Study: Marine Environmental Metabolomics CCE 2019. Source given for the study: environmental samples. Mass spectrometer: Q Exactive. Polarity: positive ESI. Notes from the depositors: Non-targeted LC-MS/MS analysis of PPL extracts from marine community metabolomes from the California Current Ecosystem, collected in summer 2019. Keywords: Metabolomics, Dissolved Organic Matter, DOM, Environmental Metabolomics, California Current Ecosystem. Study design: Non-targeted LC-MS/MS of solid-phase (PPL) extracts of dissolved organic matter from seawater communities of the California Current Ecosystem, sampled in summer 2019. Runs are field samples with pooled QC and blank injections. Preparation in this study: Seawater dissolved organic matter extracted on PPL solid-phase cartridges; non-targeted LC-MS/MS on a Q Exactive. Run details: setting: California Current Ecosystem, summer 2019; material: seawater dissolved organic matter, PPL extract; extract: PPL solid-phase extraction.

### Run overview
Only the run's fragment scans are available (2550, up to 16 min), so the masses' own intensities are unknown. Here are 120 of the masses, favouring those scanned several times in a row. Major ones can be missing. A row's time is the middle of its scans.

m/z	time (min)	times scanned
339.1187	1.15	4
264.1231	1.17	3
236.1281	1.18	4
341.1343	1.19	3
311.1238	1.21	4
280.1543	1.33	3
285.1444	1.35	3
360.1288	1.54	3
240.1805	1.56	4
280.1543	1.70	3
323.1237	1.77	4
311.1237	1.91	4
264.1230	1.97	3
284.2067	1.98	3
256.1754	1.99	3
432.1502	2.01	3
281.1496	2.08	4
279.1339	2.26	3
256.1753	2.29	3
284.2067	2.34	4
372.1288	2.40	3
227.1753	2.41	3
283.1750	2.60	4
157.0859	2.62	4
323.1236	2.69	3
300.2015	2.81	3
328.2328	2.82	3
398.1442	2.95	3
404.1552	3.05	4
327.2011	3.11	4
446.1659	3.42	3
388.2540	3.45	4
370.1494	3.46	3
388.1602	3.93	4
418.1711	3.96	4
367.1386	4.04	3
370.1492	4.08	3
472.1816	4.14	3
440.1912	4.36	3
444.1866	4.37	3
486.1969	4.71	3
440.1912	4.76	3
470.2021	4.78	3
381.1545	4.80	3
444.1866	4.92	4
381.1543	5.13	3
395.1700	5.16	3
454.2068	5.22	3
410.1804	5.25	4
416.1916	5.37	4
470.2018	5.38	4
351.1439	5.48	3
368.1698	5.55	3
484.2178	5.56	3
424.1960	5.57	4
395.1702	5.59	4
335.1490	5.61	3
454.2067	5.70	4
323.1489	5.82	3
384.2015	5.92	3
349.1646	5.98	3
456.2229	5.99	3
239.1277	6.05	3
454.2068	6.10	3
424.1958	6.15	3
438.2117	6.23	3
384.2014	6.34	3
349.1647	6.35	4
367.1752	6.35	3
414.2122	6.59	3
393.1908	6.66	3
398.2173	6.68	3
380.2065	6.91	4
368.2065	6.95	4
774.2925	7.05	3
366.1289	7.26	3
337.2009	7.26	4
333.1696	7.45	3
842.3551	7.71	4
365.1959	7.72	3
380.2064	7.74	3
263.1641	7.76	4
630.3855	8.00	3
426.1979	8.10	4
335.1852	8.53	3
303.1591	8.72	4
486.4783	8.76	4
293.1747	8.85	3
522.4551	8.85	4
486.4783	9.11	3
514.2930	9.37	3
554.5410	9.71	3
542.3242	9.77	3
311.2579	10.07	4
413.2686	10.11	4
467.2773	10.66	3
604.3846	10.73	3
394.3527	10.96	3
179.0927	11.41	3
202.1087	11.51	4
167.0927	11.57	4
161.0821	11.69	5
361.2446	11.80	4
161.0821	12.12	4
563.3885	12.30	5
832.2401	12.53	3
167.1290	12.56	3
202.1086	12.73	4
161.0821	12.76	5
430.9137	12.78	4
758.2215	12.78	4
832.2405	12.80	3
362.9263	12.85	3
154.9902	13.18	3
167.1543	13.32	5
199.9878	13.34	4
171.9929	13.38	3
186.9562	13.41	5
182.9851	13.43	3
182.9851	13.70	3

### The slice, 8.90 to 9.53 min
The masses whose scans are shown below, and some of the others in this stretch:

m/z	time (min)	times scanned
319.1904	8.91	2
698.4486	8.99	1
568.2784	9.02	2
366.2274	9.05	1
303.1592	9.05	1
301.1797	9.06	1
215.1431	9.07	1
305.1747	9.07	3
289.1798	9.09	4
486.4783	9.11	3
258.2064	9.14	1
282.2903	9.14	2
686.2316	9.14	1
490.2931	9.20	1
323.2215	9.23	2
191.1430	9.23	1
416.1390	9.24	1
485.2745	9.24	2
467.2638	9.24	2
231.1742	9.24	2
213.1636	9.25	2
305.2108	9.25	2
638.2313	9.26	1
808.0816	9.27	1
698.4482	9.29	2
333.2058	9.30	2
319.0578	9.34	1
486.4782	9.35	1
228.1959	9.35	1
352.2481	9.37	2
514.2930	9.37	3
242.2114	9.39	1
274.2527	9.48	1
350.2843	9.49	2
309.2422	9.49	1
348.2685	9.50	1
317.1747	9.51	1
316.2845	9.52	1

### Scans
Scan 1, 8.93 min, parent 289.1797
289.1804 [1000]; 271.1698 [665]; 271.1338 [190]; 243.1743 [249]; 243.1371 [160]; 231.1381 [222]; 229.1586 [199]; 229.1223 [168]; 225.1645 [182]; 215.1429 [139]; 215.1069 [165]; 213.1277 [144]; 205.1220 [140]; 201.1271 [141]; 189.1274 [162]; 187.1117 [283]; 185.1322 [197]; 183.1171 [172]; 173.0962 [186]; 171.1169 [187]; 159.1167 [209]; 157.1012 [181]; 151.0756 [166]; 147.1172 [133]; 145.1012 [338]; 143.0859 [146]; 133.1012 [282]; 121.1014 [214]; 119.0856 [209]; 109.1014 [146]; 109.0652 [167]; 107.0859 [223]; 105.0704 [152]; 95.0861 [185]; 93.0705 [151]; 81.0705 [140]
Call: Ion formula C18H25O3+; adduct and structure open.
Peaks:
- 81.0705: C6H9+
- 93.0705: C7H9+
- 95.0861: C7H11+
- 105.0704: C8H9+
- 107.0859: C8H11+
- 109.0652: C7H9O+
- 109.1014: C8H13+
- 119.0856: C9H11+
- 143.0859: C11H11+
- 147.1172: C11H15+
- 151.0756: C9H11O2+
- 157.1012: C12H13+
- 159.1167: C12H15+
- 171.1169: C13H15+
- 173.0962: C12H13O+
- 183.1171: C14H15+
- 185.1322: C14H17+
- 187.1117: C13H15O+
- 189.1274: C13H17O+
- 205.1220: C13H17O2+ loss of C5H8O
- 213.1277: C15H17O+ loss of C3H8O2
- 215.1069: C14H15O2+ loss of C4H10O
- 215.1429: C15H19O+ loss of C3H6O2
- 225.1645: C17H21+ loss of CH2O2 + H2O
- 229.1223: C15H17O2+ loss of C3H8O
- 229.1586: C16H21O+ loss of C2H4O2
- 231.1381: C15H19O2+ loss of C3H6O
- 243.1743: C17H23O+ loss of CH2O2
- 271.1698: C18H23O2+ loss of H2O
- 289.1804: precursor

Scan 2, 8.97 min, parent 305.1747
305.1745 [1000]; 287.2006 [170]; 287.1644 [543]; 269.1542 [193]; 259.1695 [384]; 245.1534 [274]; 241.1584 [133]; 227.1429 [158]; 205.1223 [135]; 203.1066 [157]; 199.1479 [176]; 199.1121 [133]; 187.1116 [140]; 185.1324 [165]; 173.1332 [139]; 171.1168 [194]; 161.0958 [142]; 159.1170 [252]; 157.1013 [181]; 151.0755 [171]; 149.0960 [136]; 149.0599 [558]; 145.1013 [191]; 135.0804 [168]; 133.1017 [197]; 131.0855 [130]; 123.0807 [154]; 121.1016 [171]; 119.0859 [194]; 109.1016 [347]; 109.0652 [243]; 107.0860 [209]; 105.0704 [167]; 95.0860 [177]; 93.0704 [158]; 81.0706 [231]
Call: Ion formula C18H25O4+; adduct and structure open.
Peaks:
- 81.0706: C6H9+
- 93.0704: C7H9+
- 95.0860: C7H11+
- 105.0704: C8H9+
- 107.0860: C8H11+
- 109.0652: C7H9O+
- 109.1016: C8H13+
- 119.0859: C9H11+
- 123.0807: C8H11O+
- 131.0855: C10H11+
- 135.0804: C9H11O+
- 149.0599: C9H9O2+
- 149.0960: C10H13O+
- 151.0755: C9H11O2+
- 157.1013: C12H13+
- 159.1170: C12H15+
- 161.0958: C11H13O+
- 171.1168: C13H15+
- 173.1332: C13H17+
- 185.1324: C14H17+
- 187.1116: C13H15O+
- 199.1121: C14H15O+
- 199.1479: C15H19+
- 203.1066: C13H15O2+
- 205.1223: C13H17O2+
- 227.1429: C16H19O+ loss of C2H6O3
- 259.1695: C17H23O2+ loss of CH2O2
- 269.1542: C18H21O2+ loss of 2 H2O
- 287.1644: C18H23O3+ loss of H2O
- 305.1745: precursor

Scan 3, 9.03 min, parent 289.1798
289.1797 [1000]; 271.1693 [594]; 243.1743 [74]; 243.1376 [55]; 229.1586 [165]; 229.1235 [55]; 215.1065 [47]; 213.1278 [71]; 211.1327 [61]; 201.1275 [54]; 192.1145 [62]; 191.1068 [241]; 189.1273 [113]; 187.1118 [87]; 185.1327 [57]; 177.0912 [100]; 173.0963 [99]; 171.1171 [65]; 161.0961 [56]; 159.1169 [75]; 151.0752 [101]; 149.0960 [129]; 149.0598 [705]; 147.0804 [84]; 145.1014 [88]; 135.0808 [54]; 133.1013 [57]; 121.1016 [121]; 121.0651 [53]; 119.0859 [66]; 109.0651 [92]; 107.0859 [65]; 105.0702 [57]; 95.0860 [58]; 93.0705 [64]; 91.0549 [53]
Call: Ion C18H25O3+, likely [M+H]+ of C18H24O3; structure open.
Peaks:
- 91.0549: C7H7+
- 93.0705: C7H9+
- 95.0860: C7H11+
- 105.0702: C8H9+
- 107.0859: C8H11+
- 109.0651: C7H9O+
- 119.0859: C9H11+
- 121.0651: C8H9O+
- 135.0808: C9H11O+
- 147.0804: C10H11O+
- 149.0598: C9H9O2+
- 149.0960: C10H13O+
- 151.0752: C9H11O2+
- 159.1169: C12H15+
- 161.0961: C11H13O+
- 171.1171: C13H15+
- 173.0963: C12H13O+
- 177.0912: C11H13O2+
- 185.1327: C14H17+
- 187.1118: C13H15O+
- 189.1273: C13H17O+
- 191.1068: C12H15O2+ loss of C6H10O
- 201.1275: C14H17O+ loss of C4H8O2
- 211.1327: C12H19O3+ loss of C6H6
- 213.1278: C15H17O+ loss of C3H8O2
- 215.1065: C14H15O2+ loss of C4H10O
- 229.1235: C15H17O2+ loss of C3H8O
- 229.1586: C16H21O+ loss of C2H4O2
- 243.1743: C17H23O+ loss of CH2O2
- 271.1693: C18H23O2+ loss of H2O
- 289.1797: precursor

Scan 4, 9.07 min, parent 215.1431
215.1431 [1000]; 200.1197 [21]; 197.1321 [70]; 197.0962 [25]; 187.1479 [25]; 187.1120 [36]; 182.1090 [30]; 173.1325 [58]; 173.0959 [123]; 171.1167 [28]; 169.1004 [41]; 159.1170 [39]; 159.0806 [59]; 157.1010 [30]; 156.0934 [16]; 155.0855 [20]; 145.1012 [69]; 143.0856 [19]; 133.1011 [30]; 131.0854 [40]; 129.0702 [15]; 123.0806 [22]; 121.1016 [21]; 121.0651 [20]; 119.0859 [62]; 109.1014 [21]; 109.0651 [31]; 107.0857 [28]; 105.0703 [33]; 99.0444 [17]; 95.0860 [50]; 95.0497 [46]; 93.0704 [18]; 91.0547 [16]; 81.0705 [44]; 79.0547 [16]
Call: Ion formula C15H19O+; adduct and structure open. Likely class: Prenol lipids.
Peaks:
- 79.0547: C6H7+
- 81.0705: C6H9+
- 91.0547: C7H7+
- 93.0704: C7H9+
- 95.0497: C6H7O+
- 95.0860: C7H11+
- 105.0703: C8H9+
- 107.0857: C8H11+
- 109.0651: C7H9O+
- 109.1014: C8H13+
- 119.0859: C9H11+ loss of C6H8O
- 121.0651: C8H9O+ loss of C7H10
- 123.0806: C8H11O+ loss of C7H8
- 129.0702: C10H9+ loss of C5H10O
- 131.0854: C10H11+ loss of C5H8O
- 143.0856: C11H11+ loss of C4H8O
- 155.0855: C12H11+ loss of C3H8O
- 156.0934: C12H12+•
- 157.1010: C12H13+ loss of C3H6O
- 159.0806: C11H11O+ loss of C4H8
- 159.1170: C12H15+ loss of C3H4O
- 171.1167: C13H15+ loss of C2H4O
- 173.0959: C12H13O+ loss of C3H6
- 173.1325: C13H17+ loss of C2H2O
- 182.1090: C14H14+•
- 187.1120: C13H15O+ loss of C2H4
- 187.1479: C14H19+ loss of CO
- 200.1197: C14H16O+•
- 215.1431: precursor

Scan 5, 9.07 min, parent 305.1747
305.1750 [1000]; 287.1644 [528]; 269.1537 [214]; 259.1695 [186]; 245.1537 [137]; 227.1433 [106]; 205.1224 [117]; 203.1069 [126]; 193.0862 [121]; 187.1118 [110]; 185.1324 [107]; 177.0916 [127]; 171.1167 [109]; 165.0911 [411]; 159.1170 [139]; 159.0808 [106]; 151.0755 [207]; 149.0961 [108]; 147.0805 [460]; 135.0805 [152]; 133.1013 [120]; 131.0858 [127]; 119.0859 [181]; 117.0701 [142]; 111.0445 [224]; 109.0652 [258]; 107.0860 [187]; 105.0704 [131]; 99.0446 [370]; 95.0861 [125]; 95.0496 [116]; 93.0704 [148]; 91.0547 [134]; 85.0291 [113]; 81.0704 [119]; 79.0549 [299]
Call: Ion formula C18H25O4+; adduct and structure open.
Peaks:
- 79.0549: C6H7+
- 81.0704: C6H9+
- 85.0291: C4H5O2+
- 91.0547: C7H7+
- 93.0704: C7H9+
- 95.0496: C6H7O+
- 95.0861: C7H11+
- 99.0446: C5H7O2+
- 105.0704: C8H9+
- 107.0860: C8H11+
- 109.0652: C7H9O+
- 111.0445: C6H7O2+
- 117.0701: C9H9+
- 119.0859: C9H11+
- 131.0858: C10H11+
- 135.0805: C9H11O+
- 147.0805: C10H11O+
- 149.0961: C10H13O+
- 151.0755: C9H11O2+
- 159.0808: C11H11O+
- 159.1170: C12H15+
- 165.0911: C10H13O2+
- 171.1167: C13H15+
- 177.0916: C11H13O2+
- 185.1324: C14H17+
- 187.1118: C13H15O+
- 193.0862: C11H13O3+
- 203.1069: C13H15O2+
- 205.1224: C13H17O2+
- 227.1433: C16H19O+ loss of C2H6O3
- 245.1537: C16H21O2+ loss of C2H4O2
- 259.1695: C17H23O2+ loss of CH2O2
- 269.1537: C18H21O2+ loss of 2 H2O
- 287.1644: C18H23O3+ loss of H2O
- 305.1750: precursor

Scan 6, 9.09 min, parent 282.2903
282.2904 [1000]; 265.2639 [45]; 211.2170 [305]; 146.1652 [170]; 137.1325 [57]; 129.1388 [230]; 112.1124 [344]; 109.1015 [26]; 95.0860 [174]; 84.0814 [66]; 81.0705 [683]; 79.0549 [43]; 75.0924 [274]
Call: Ion C17H36N3+, likely [M+H]+ of C17H35N3; structure open.
Chance of each structure for C17H35N3 [M+H]+:
- 0.08 CC(C)=CCCC(C)=CCNCCCNCCCCN (in silico)
- 0.06 CC(C)=CCCC(C)=CCNCCCCNCCCN (in silico)
- 0.86 not listed
Peaks:
- 75.0924: C3H11N2+
- 79.0549: C6H7+
- 81.0705: C6H9+
- 84.0814: C5H10N+
- 95.0860: C7H11+
- 112.1124: C7H14N+
- 129.1388: C7H17N2+
- 137.1325: C10H17+
- 146.1652: C7H20N3+
- 211.2170: C13H27N2+ loss of C4H9N
- 265.2639: C17H33N2+ loss of NH3
- 282.2904: precursor

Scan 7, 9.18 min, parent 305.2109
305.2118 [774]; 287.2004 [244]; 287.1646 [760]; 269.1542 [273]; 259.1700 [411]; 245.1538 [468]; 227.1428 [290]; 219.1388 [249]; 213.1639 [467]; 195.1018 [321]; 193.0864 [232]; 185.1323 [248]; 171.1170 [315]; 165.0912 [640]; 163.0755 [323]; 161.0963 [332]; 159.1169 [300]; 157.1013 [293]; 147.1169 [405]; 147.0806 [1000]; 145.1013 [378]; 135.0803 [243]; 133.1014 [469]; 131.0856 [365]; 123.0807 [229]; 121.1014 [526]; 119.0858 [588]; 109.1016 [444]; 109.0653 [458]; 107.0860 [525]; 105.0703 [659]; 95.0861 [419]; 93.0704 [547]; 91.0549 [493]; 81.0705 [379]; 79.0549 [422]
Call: Ion formula C19H29O3+; adduct and structure open.
Chance of each structure for C19H28O3 [M+H]+:
- 0.12 11-Ketoandrosterone, CC12CC(=O)C3C(CCC4CC(O)CCC43C)C1CCC2=O
- 0.88 not listed
Peaks:
- 79.0549: C6H7+
- 81.0705: C6H9+
- 91.0549: C7H7+
- 93.0704: C7H9+
- 95.0861: C7H11+
- 105.0703: C8H9+
- 107.0860: C8H11+
- 109.0653: C7H9O+
- 109.1016: C8H13+
- 119.0858: C9H11+
- 123.0807: C8H11O+
- 131.0856: C10H11+
- 135.0803: C9H11O+
- 147.0806: C10H11O+
- 147.1169: C11H15+
- 157.1013: C12H13+
- 159.1169: C12H15+
- 161.0963: C11H13O+
- 163.0755: C10H11O2+
- 165.0912: C10H13O2+
- 171.1170: C13H15+
- 185.1323: C14H17+
- 193.0864: C11H13O3+
- 195.1018: C11H15O3+
- 213.1639: C16H21+ loss of C3H8O3
- 219.1388: C14H19O2+ loss of C5H10O
- 245.1538: C16H21O2+ loss of C3H8O
- 259.1700: C17H23O2+ loss of C2H6O
- 305.2118: precursor

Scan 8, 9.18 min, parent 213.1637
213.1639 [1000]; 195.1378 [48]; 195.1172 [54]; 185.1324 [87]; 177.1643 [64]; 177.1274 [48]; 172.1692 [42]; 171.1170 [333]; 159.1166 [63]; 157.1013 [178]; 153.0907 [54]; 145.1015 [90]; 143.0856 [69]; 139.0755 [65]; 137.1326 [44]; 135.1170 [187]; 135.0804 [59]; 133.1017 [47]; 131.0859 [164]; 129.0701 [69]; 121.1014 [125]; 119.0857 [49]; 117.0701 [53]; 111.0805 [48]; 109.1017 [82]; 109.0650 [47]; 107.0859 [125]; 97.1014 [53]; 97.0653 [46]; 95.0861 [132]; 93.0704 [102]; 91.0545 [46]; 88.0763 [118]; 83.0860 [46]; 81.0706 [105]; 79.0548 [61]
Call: Ion formula C16H21+; adduct and structure open.
Chance of each structure for C16H22O [M+H-H2O]+:
- 0.04 1,1,4a-trimethyl-3,4,9,9a-tetrahydro-2H-fluoren-9-ol, CC1(C)CCCC2(C)c3ccccc3C(O)C12
- 0.04 Hexadeca-7,12,14-trien-10-ynal, CC=CC=CC#CCC=CCCCCCC=O
- 0.04 C=CCCCCCCCC#CC#CC(O)C=C (in silico)
- 0.88 not listed
Peaks:
- 79.0548: C6H7+
- 81.0706: C6H9+
- 83.0860: C6H11+
- 91.0545: C7H7+
- 93.0704: C7H9+
- 95.0861: C7H11+
- 97.1014: C7H13+
- 107.0859: C8H11+
- 109.1017: C8H13+
- 117.0701: C9H9+ loss of C7H12
- 119.0857: C9H11+ loss of C7H10
- 129.0701: C10H9+ loss of C6H12
- 131.0859: C10H11+ loss of C6H10
- 135.1170: C10H15+ loss of C6H6
- 137.1326: C10H17+ loss of C6H4
- 143.0856: C11H11+ loss of C5H10
- 157.1013: C12H13+ loss of C4H8
- 159.1166: C12H15+ loss of C4H6
- 171.1170: C13H15+ loss of C3H6
- 185.1324: C14H17+ loss of C2H4
- 213.1639: precursor

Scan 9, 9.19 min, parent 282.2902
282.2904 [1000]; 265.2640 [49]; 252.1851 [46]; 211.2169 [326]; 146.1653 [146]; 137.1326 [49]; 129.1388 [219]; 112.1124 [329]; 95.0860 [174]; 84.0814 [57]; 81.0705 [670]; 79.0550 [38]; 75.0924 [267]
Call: Ion C17H36N3+, likely [M+H]+ of C17H35N3; structure open.
Chance of each structure for C17H35N3 [M+H]+:
- 0.08 CC(C)=CCCC(C)=CCNCCCNCCCCN (in silico)
- 0.06 CC(C)=CCCC(C)=CCNCCCCNCCCN (in silico)
- 0.86 not listed
Peaks:
- 75.0924: C3H11N2+
- 79.0550: C6H7+
- 81.0705: C6H9+
- 84.0814: C5H10N+
- 95.0860: C7H11+
- 112.1124: C7H14N+
- 129.1388: C7H17N2+
- 137.1326: C10H17+
- 146.1653: C7H20N3+
- 211.2169: C13H27N2+ loss of C4H9N
- 265.2640: C17H33N2+ loss of NH3
- 282.2904: precursor

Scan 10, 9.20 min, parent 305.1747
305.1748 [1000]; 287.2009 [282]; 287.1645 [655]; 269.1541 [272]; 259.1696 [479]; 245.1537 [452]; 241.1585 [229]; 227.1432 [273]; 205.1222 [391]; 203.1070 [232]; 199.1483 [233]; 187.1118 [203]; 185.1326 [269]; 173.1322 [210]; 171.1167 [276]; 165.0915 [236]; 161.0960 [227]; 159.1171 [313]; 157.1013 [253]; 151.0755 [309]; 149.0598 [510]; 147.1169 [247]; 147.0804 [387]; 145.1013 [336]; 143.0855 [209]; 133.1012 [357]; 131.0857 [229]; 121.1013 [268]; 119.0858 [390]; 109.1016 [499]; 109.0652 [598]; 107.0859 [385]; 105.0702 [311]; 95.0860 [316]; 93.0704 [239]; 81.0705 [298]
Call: Ion formula C18H25O4+; adduct and structure open.
Peaks:
- 81.0705: C6H9+
- 93.0704: C7H9+
- 95.0860: C7H11+
- 105.0702: C8H9+
- 107.0859: C8H11+
- 109.0652: C7H9O+
- 109.1016: C8H13+
- 119.0858: C9H11+
- 131.0857: C10H11+
- 143.0855: C11H11+
- 147.0804: C10H11O+
- 147.1169: C11H15+
- 149.0598: C9H9O2+
- 151.0755: C9H11O2+
- 157.1013: C12H13+
- 159.1171: C12H15+
- 161.0960: C11H13O+
- 165.0915: C10H13O2+
- 171.1167: C13H15+
- 173.1322: C13H17+
- 185.1326: C14H17+
- 187.1118: C13H15O+
- 199.1483: C15H19+
- 203.1070: C13H15O2+
- 205.1222: C13H17O2+
- 227.1432: C16H19O+ loss of C2H6O3
- 241.1585: C17H21O+ loss of CH2O2 + H2O
- 245.1537: C16H21O2+ loss of C2H4O2
- 259.1696: C17H23O2+ loss of CH2O2
- 269.1541: C18H21O2+ loss of 2 H2O
- 287.1645: C18H23O3+ loss of H2O
- 305.1748: precursor

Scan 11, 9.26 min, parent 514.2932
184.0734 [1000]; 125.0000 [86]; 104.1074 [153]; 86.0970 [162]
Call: Lipid: LPC 18:5 (C26H44NO7P, [M+H]+).
Peaks:
- 86.0970: C5H12N+
- 104.1074: C5H14NO+
- 125.0000: C2H6O4P+
- 184.0734: C5H15NO4P+

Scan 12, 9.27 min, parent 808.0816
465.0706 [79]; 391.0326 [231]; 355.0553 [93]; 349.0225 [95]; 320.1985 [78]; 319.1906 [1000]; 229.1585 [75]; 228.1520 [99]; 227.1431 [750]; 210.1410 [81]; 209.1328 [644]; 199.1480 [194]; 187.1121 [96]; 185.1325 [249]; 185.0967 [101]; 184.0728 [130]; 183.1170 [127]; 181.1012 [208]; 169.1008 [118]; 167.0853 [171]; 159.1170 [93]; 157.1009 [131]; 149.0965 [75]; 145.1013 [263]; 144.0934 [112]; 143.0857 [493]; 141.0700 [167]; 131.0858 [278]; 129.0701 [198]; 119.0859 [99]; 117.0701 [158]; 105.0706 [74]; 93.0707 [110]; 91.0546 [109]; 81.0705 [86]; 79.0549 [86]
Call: Fragments with one fitting formula: 159.1170 C12H15+, 149.0965 C10H13O+, 143.0857 C11H11+, 141.0700 C11H9+, 131.0858 C10H11+, 129.0701 C10H9+, 119.0859 C9H11+, 117.0701 C9H9+, 105.0706 C8H9+, 93.0707 C7H9+, 91.0546 C7H7+, 81.0705 C6H9+, 79.0549 C6H7+.

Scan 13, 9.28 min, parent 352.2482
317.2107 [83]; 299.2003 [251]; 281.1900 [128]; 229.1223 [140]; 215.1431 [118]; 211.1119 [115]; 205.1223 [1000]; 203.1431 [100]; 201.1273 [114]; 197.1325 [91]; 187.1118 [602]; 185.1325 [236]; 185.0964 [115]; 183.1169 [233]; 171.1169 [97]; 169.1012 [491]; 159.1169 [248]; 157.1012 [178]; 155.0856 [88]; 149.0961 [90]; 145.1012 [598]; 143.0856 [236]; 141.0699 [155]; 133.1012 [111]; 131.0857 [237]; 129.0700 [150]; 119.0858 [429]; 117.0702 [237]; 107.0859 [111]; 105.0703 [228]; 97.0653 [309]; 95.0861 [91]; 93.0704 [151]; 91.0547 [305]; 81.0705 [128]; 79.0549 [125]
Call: Ion C20H34NO4+, likely [M+NH4]+ of C20H30O4; structure open.
Peaks:
- 79.0549: C6H7+
- 81.0705: C6H9+
- 91.0547: C7H7+
- 93.0704: C7H9+
- 95.0861: C7H11+
- 97.0653: C6H9O+
- 105.0703: C8H9+
- 107.0859: C8H11+
- 117.0702: C9H9+
- 119.0858: C9H11+
- 129.0700: C10H9+
- 131.0857: C10H11+
- 141.0699: C11H9+
- 143.0856: C11H11+
- 149.0961: C10H13O+
- 155.0856: C12H11+
- 157.1012: C12H13+
- 159.1169: C12H15+
- 169.1012: C13H13+
- 171.1169: C13H15+
- 183.1169: C14H15+
- 185.0964: C13H13O+
- 185.1325: C14H17+
- 187.1118: C13H15O+
- 203.1431: C14H19O+
- 205.1223: C13H17O2+
- 281.1900: C20H25O+

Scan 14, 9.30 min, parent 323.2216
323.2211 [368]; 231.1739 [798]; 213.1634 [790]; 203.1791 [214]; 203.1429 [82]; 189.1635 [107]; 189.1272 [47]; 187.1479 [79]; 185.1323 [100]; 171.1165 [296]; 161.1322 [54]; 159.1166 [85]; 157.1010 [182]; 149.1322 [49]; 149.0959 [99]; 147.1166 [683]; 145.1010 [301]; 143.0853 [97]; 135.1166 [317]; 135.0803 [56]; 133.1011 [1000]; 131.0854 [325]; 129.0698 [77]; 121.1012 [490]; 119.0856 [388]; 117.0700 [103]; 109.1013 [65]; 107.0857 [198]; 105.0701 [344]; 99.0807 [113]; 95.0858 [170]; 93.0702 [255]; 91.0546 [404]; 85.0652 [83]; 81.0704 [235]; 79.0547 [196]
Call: Ion formula C19H31O4+; adduct and structure open.
Peaks:
- 79.0547: C6H7+
- 81.0704: C6H9+
- 85.0652: C5H9O+
- 91.0546: C7H7+
- 93.0702: C7H9+
- 95.0858: C7H11+
- 99.0807: C6H11O+
- 105.0701: C8H9+
- 107.0857: C8H11+
- 109.1013: C8H13+
- 117.0700: C9H9+
- 119.0856: C9H11+
- 129.0698: C10H9+
- 131.0854: C10H11+
- 135.0803: C9H11O+
- 135.1166: C10H15+
- 143.0853: C11H11+
- 147.1166: C11H15+
- 149.0959: C10H13O+
- 149.1322: C11H17+
- 157.1010: C12H13+
- 159.1166: C12H15+
- 161.1322: C12H17+
- 171.1165: C13H15+
- 187.1479: C14H19+
- 189.1272: C13H17O+
- 189.1635: C14H21+
- 203.1429: C14H19O+
- 323.2211: precursor

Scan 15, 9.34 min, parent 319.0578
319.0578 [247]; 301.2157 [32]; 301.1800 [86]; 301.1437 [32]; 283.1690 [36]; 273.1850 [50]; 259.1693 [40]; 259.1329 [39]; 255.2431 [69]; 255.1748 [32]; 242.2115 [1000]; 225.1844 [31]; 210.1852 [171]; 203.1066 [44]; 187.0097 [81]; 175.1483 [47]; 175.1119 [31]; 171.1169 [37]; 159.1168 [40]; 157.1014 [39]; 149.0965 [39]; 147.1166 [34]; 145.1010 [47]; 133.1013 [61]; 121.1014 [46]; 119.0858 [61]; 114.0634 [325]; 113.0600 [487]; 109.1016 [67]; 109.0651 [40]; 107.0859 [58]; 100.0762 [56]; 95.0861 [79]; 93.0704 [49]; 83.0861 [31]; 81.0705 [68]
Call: Fragments with one fitting formula: 119.0858 C9H11+, 113.0600 C6H9O2+, 109.1016 C8H13+, 107.0859 C8H11+, 100.0762 C5H10NO+, 95.0861 C7H11+, 81.0705 C6H9+.

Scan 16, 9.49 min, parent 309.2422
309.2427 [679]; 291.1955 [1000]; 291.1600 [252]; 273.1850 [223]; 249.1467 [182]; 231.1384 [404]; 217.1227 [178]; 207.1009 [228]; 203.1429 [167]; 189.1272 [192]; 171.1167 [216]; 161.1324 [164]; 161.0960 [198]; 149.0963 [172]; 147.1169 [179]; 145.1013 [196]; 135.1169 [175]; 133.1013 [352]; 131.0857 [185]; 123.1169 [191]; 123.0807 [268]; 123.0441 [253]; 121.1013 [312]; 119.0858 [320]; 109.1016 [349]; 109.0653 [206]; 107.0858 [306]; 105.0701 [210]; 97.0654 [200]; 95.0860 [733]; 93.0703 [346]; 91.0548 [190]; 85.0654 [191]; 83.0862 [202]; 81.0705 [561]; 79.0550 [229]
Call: Ion formula C19H33O3+; adduct and structure open. Possibly formed in the source.
Peaks:
- 79.0550: C6H7+
- 81.0705: C6H9+
- 83.0862: C6H11+
- 85.0654: C5H9O+
- 91.0548: C7H7+
- 93.0703: C7H9+
- 95.0860: C7H11+
- 97.0654: C6H9O+
- 105.0701: C8H9+
- 107.0858: C8H11+
- 109.0653: C7H9O+
- 109.1016: C8H13+
- 119.0858: C9H11+
- 123.0441: C7H7O2+
- 123.0807: C8H11O+
- 123.1169: C9H15+
- 131.0857: C10H11+
- 135.1169: C10H15+
- 147.1169: C11H15+
- 149.0963: C10H13O+
- 161.0960: C11H13O+
- 161.1324: C12H17+
- 309.2427: precursor

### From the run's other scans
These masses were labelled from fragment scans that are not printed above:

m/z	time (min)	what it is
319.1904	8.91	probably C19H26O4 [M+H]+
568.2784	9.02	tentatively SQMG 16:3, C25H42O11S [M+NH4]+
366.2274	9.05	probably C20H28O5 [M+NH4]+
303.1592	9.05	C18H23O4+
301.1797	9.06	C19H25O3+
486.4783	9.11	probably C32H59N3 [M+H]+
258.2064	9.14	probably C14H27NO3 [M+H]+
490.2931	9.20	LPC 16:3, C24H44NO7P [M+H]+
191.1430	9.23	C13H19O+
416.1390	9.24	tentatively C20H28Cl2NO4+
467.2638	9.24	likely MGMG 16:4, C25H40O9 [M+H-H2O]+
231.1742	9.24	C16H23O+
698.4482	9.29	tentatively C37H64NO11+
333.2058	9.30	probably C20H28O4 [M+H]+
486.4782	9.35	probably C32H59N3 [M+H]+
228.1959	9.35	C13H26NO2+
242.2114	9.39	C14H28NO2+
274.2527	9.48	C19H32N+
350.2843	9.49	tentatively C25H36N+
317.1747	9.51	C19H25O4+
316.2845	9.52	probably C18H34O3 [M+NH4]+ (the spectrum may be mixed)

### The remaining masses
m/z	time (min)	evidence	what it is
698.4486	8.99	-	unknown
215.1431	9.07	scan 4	C15H19O+
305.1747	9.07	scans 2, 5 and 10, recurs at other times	C18H25O4+ (perhaps background, or a peak's tail)
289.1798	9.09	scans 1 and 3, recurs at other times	probably C18H24O3 [M+H]+ (perhaps background, or a peak's tail)
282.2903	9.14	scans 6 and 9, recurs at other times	probably C17H35N3 [M+H]+ (perhaps background, or a peak's tail)
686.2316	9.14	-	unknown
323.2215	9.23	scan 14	C19H31O4+
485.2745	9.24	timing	probably [M+H]+ of the molecule that gives 467.2638 (likely MGMG 16:4)
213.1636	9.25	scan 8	C16H21+
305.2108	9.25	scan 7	C19H29O3+
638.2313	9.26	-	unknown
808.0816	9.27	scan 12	unknown
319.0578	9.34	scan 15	unknown
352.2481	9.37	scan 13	probably C20H30O4 [M+NH4]+
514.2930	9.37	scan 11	LPC 18:5, C26H44NO7P [M+H]+
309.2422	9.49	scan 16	C19H33O3+
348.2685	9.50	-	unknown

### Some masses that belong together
- At 9.24 min, 2 masses probably come from one molecule, likely MGMG 16:4 (C25H40O9): 467.2638 [M+H-H2O]+ and 485.2745 [M+H]+.